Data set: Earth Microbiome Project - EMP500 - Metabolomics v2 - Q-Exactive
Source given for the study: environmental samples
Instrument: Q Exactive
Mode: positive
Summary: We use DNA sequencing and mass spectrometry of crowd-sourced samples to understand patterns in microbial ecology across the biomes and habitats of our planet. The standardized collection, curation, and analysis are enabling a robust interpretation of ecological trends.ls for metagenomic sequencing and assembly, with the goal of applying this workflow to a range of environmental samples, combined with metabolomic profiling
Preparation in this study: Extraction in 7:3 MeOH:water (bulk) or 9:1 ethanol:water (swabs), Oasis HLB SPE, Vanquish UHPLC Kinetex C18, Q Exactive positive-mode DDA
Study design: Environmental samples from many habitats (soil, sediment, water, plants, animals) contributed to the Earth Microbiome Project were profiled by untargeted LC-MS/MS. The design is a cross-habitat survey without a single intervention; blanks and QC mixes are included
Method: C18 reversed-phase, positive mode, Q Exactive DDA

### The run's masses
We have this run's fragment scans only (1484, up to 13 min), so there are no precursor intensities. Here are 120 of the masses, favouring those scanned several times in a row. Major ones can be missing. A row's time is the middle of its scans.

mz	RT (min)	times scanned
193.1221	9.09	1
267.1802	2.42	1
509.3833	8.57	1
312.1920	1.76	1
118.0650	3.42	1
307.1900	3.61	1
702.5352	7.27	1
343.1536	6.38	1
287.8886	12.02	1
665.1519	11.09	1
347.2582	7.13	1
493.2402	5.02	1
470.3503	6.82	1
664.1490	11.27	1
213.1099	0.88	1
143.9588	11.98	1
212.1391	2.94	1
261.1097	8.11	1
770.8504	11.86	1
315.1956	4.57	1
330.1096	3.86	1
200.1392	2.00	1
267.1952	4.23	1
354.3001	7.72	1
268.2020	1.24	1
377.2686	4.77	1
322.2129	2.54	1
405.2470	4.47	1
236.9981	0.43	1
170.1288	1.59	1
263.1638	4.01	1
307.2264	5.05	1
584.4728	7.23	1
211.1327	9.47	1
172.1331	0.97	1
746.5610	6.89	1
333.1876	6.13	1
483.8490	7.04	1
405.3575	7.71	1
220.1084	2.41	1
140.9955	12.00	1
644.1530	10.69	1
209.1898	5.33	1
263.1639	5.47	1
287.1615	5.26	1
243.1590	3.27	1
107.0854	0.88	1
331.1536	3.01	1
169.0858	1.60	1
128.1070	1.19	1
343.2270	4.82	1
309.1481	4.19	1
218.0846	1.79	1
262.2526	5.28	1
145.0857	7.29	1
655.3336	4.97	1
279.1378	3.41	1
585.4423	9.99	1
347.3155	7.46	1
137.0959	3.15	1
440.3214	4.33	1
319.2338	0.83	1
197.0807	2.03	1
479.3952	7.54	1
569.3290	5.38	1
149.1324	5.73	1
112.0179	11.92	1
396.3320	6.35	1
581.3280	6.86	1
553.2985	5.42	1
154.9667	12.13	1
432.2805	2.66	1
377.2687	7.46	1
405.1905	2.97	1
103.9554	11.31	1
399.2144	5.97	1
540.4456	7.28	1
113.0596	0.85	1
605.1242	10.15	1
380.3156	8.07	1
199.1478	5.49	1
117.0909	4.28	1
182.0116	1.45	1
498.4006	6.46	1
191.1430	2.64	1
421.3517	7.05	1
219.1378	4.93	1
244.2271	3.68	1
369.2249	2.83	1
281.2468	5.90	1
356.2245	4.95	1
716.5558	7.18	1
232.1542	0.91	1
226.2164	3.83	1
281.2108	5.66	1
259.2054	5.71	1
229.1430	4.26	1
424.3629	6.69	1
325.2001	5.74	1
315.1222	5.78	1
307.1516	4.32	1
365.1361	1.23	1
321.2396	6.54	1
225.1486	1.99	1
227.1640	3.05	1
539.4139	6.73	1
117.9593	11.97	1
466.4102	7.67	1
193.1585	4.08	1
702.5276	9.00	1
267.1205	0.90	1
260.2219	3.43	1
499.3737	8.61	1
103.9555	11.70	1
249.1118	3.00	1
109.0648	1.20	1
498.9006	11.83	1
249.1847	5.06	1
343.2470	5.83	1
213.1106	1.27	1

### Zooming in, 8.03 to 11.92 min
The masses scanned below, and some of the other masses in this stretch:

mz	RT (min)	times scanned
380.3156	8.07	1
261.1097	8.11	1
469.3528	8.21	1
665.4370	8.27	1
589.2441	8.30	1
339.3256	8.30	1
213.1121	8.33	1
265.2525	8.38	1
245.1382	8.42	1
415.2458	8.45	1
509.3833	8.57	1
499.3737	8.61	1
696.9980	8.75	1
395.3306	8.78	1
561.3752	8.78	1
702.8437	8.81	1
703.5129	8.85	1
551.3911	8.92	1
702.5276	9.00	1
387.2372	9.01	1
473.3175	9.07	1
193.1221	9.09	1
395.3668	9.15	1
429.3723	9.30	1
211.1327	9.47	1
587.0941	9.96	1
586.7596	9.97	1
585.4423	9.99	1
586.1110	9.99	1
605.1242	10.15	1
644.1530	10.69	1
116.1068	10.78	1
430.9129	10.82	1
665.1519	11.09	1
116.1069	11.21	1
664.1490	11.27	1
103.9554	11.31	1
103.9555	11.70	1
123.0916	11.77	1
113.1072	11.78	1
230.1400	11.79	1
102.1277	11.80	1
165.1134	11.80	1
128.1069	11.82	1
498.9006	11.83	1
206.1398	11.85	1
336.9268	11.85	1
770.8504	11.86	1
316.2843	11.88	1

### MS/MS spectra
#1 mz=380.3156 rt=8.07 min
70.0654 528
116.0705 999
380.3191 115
A weak lead: FA 18:2 amide of valine, C23H41NO3, [M+H]+. (p = 0.59).
Peak formulas, by exact mass: 70.0654 = C4H8N+ | 116.0705 = C5H10NO2+ | 380.3191 = C23H42NO3+ (precursor)

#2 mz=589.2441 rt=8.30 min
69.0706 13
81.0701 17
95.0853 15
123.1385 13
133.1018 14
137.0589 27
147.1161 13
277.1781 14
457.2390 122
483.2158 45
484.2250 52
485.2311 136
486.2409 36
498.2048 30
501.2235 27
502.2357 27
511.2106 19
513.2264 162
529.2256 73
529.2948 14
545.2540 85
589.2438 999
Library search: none. No confident formula. Losses from the precursor: CO2 to 545.2540. Small ions: 147.1161 C11H15+, 95.0853 C7H11+, 81.0701 C6H9+.

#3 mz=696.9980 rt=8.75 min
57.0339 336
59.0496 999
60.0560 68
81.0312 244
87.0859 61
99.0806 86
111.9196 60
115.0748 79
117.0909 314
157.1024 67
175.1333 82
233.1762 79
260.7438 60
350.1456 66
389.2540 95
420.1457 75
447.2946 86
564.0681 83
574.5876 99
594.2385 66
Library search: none. No confident formula. Small ions: 117.0909 C6H13O2+, 99.0806 C6H11O+, 59.0496 C3H7O+, 57.0339 C3H5O+.

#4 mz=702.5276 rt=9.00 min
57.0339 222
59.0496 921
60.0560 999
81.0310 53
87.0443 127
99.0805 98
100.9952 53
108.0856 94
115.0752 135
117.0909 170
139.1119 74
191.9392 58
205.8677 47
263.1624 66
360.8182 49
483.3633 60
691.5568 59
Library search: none. No confident formula. Small ions: 139.1119 C9H15O+, 117.0909 C6H13O2+, 115.0752 C6H11O2+, 99.0805 C6H11O+, 87.0443 C4H7O2+, 59.0496 C3H7O+, 57.0339 C3H5O+.

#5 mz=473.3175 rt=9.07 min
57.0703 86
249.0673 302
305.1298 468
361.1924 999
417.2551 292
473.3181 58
Likely formula C29H45O3P ([M+H]+, ion C29H46O3P+). (p = 0.92).
Peak formulas, by exact mass: 57.0703 = C4H9+ | 249.0673 = C13H14O3P+ | 305.1298 = C17H22O3P+ | 361.1924 = C21H30O3P+ | 417.2551 = C25H38O3P+ | 473.3181 = C29H46O3P+ (precursor)
Chance of each structure for C29H45O3P [M+H]+: CC(C)(C)c1ccc(OP(C)(=O)Oc2ccc(C(C)(C)C)cc2C(C)(C)C)c(C(C)(C)C)c1, p=0.25 | bis(2,4-ditert-butylphenyl) methyl phosphite, COP(Oc1ccc(C(C)(C)C)cc1C(C)(C)C)Oc1ccc(C(C)(C)C)cc1C(C)(C)C, p=0.14 | Cc1cc(C(C)(C)C)c(OP(O)Oc2ccc(C(C)(C)C)cc2C(C)(C)C)c(C(C)(C)C)c1, p=0.11 | something else, p=0.50

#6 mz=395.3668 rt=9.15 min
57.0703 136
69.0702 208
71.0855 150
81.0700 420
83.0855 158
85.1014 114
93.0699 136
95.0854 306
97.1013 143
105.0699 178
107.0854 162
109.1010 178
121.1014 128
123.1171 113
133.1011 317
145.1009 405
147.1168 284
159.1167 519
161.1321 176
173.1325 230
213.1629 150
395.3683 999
The ion is C29H47+. (p = 0.99).
Peak formulas, by exact mass: 57.0703 = C4H9+ | 69.0702 = C5H9+ | 71.0855 = C5H11+ | 81.0700 = C6H9+ | 83.0855 = C6H11+ | 85.1014 = C6H13+ | 93.0699 = C7H9+ | 95.0854 = C7H11+ | 97.1013 = C7H13+ | 105.0699 = C8H9+ | 107.0854 = C8H11+ | 109.1010 = C8H13+ | 121.1014 = C9H13+ | 123.1171 = C9H15+ | 133.1011 = C10H13+ | 145.1009 = C11H13+ | 147.1168 = C11H15+ | 159.1167 = C12H15+ | 161.1321 = C12H17+ | 173.1325 = C13H17+ | 213.1629 = C16H21+ | 395.3683 = C29H47+ (precursor)

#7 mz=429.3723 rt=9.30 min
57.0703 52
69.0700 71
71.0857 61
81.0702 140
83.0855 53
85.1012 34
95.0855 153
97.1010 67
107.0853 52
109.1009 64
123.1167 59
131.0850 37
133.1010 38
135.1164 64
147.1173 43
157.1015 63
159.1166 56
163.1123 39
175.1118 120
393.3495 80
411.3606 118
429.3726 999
Likely formula C29H48O2 ([M+H]+, ion C29H49O2+). (p = 0.83). Class: Steroids and steroid derivatives.
Peak formulas, by exact mass: 57.0703 = C4H9+ | 69.0700 = C5H9+ | 71.0857 = C5H11+ | 81.0702 = C6H9+ | 83.0855 = C6H11+ | 85.1012 = C6H13+ | 95.0855 = C7H11+ | 97.1010 = C7H13+ | 107.0853 = C8H11+ | 109.1009 = C8H13+ | 123.1167 = C9H15+ | 131.0850 = C10H11+ | 133.1010 = C10H13+ | 135.1164 = C10H15+ | 147.1173 = C11H15+ | 157.1015 = C12H13+ | 159.1166 = C12H15+ | 163.1123 = C11H15O+ | 175.1118 = C12H15O+ | 411.3606 = C29H47O+ | 429.3726 = C29H49O2+ (precursor)
Chance of each structure for C29H48O2 [M+H]+: CCC(CCC(C)C1CCC2C3C(=O)C=C4CC(O)CCC4(C)C3CCC12C)C(C)C, p=0.13 | 6alpha-hydroxystigmast-4-en-3-one, CCC(CCC(C)C1CCC2C3CC(O)C4=CC(=O)CCC4(C)C3CCC12C)C(C)C, p=0.10 | CCC(CCC(C)C1CCC2C3C(C=O)=C4CC(O)CCC4(C)C3CCC12C)C(C)C, p=0.05 | something else, p=0.72

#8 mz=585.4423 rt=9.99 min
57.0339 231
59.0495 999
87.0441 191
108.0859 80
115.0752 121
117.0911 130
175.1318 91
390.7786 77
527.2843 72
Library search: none. Formula candidates: C39H57N2O2+, score 0.14. Small ions: 117.0911 C6H13O2+, 115.0752 C6H11O2+, 87.0441 C4H7O2+, 59.0495 C3H7O+, 57.0339 C3H5O+.

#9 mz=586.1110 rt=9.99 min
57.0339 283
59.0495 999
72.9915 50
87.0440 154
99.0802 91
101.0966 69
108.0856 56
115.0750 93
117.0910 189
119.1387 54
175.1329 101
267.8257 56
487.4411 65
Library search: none. Formula candidates: C16H28NO22+, score 0.11; C27H25NO12P+, score 0.09. Small ions: 117.0910 C6H13O2+, 115.0750 C6H11O2+, 101.0966 C6H13O+, 99.0802 C6H11O+, 87.0440 C4H7O2+, 72.9915 C2HO3+, 59.0495 C3H7O+, 57.0339 C3H5O+.

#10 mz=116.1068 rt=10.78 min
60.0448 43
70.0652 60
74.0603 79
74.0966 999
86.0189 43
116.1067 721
The ion is C6H14NO+. (p = 1.00).
Peak formulas, by exact mass: 60.0448 = C2H6NO+ | 70.0652 = C4H8N+ | 74.0603 = C3H8NO+ | 74.0966 = C4H12N+ | 116.1067 = C6H14NO+ (precursor)

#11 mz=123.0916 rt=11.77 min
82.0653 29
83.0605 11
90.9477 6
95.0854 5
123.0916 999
The ion is C7H11N2+. (p = 1.00).
Peak formulas, by exact mass: 82.0653 = C5H8N+ | 83.0605 = C4H7N2+ | 123.0916 = C7H11N2+ (precursor)

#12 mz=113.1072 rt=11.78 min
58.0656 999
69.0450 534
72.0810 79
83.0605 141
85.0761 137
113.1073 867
Likely formula C6H12N2 ([M+H]+, ion C6H13N2+). (p = 0.81).
Peak formulas, by exact mass: 58.0656 = C3H8N+ | 69.0450 = C3H5N2+ | 72.0810 = C4H10N+ | 83.0605 = C4H7N2+ | 85.0761 = C4H9N2+ | 113.1073 = C6H13N2+ (precursor)
Chance of each structure for C6H13N2 [M]+: cyanomethyl-ethyl-dimethylazanium, CC[N+](C)(C)CC#N, p=0.15 | something else, p=0.85

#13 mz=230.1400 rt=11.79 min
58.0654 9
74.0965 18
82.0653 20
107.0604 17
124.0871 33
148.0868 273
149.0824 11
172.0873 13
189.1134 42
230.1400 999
The ion is C12H16N5+. (p = 1.00). Class: Diazines.
Peak formulas, by exact mass: 74.0965 = C4H12N+ | 82.0653 = C5H8N+ | 107.0604 = C6H7N2+ | 124.0871 = C6H10N3+ | 148.0868 = C8H10N3+ | 172.0873 = C10H10N3+ | 189.1134 = C10H13N4+ | 230.1400 = C12H16N5+ (precursor)

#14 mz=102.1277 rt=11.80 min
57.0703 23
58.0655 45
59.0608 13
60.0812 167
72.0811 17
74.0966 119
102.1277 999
The ion is C6H16N+. (p = 1.00).
Peak formulas, by exact mass: 57.0703 = C4H9+ | 58.0655 = C3H8N+ | 60.0812 = C3H10N+ | 72.0811 = C4H10N+ | 74.0966 = C4H12N+ | 102.1277 = C6H16N+ (precursor)

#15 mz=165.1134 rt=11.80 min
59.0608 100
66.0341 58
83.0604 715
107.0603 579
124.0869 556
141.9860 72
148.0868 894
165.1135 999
The ion is C8H13N4+. (p = 1.00).
Peak formulas, by exact mass: 59.0608 = C2H7N2+ | 66.0341 = C4H4N+ | 83.0604 = C4H7N2+ | 107.0603 = C6H7N2+ | 124.0869 = C6H10N3+ | 148.0868 = C8H10N3+ | 165.1135 = C8H13N4+ (precursor)

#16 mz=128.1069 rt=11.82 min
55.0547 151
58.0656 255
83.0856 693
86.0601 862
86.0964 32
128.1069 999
Likely formula C7H13NO ([M+H]+, ion C7H14NO+). (p = 0.92).
Peak formulas, by exact mass: 55.0547 = C4H7+ | 58.0656 = C3H8N+ | 83.0856 = C6H11+ | 86.0601 = C4H8NO+ | 128.1069 = C7H14NO+ (precursor)

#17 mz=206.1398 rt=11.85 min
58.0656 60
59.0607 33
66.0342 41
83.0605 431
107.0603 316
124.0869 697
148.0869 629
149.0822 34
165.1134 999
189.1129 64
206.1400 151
The ion is C10H16N5+. (p = 1.00).
Peak formulas, by exact mass: 58.0656 = C3H8N+ | 66.0342 = C4H4N+ | 83.0605 = C4H7N2+ | 107.0603 = C6H7N2+ | 124.0869 = C6H10N3+ | 148.0869 = C8H10N3+ | 165.1134 = C8H13N4+ | 189.1129 = C10H13N4+ | 206.1400 = C10H16N5+ (precursor)

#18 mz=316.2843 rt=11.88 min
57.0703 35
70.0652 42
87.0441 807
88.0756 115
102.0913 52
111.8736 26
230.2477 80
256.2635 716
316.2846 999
Likely formula C18H37NO3 ([M+H]+, ion C18H38NO3+). (p = 0.81).
Peak formulas, by exact mass: 57.0703 = C4H9+ | 70.0652 = C4H8N+ | 87.0441 = C4H7O2+ | 88.0756 = C4H10NO+ | 102.0913 = C5H12NO+ | 230.2477 = C14H32NO+ | 256.2635 = C16H34NO+ | 316.2846 = C18H38NO3+ (precursor)
Chance of each structure for C18H37NO3 [M+H]+: 2-[dodecyl(2-hydroxyethyl)amino]ethyl acetate, CCCCCCCCCCCCN(CCO)CCOC(C)=O, p=0.57 | something else, p=0.43

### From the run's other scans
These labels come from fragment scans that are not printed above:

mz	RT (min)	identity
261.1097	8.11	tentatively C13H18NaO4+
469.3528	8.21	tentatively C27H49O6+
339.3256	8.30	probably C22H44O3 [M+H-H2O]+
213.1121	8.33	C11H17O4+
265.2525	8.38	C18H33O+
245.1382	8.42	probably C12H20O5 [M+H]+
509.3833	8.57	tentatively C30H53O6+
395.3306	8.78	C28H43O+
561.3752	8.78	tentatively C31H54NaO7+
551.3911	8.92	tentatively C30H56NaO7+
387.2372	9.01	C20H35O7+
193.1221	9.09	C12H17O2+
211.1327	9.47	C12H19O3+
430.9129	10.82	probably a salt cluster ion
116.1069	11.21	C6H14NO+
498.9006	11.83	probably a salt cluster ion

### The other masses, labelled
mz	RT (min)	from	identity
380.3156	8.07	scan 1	tentatively FA 18:2 amide of valine, C23H41NO3 [M+H]+
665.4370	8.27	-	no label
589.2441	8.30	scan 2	no label
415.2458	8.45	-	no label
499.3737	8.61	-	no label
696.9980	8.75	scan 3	no label
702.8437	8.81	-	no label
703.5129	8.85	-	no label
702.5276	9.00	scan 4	no label
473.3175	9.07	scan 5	probably C29H45O3P [M+H]+
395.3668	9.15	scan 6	C29H47+
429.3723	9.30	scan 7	probably C29H48O2 [M+H]+
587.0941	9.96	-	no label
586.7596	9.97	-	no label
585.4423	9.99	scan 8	no label
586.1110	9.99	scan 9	no label
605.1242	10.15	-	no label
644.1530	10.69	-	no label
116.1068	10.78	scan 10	C6H14NO+
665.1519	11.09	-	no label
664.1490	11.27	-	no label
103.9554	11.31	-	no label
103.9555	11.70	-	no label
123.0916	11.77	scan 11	C7H11N2+
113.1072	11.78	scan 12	probably C6H12N2 [M+H]+
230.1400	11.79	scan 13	C12H16N5+
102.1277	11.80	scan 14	C6H16N+
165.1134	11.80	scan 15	C8H13N4+
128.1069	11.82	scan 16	probably C7H13NO [M+H]+
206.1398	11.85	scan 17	C10H16N5+
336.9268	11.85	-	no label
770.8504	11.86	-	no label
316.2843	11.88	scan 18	probably C18H37NO3 [M+H]+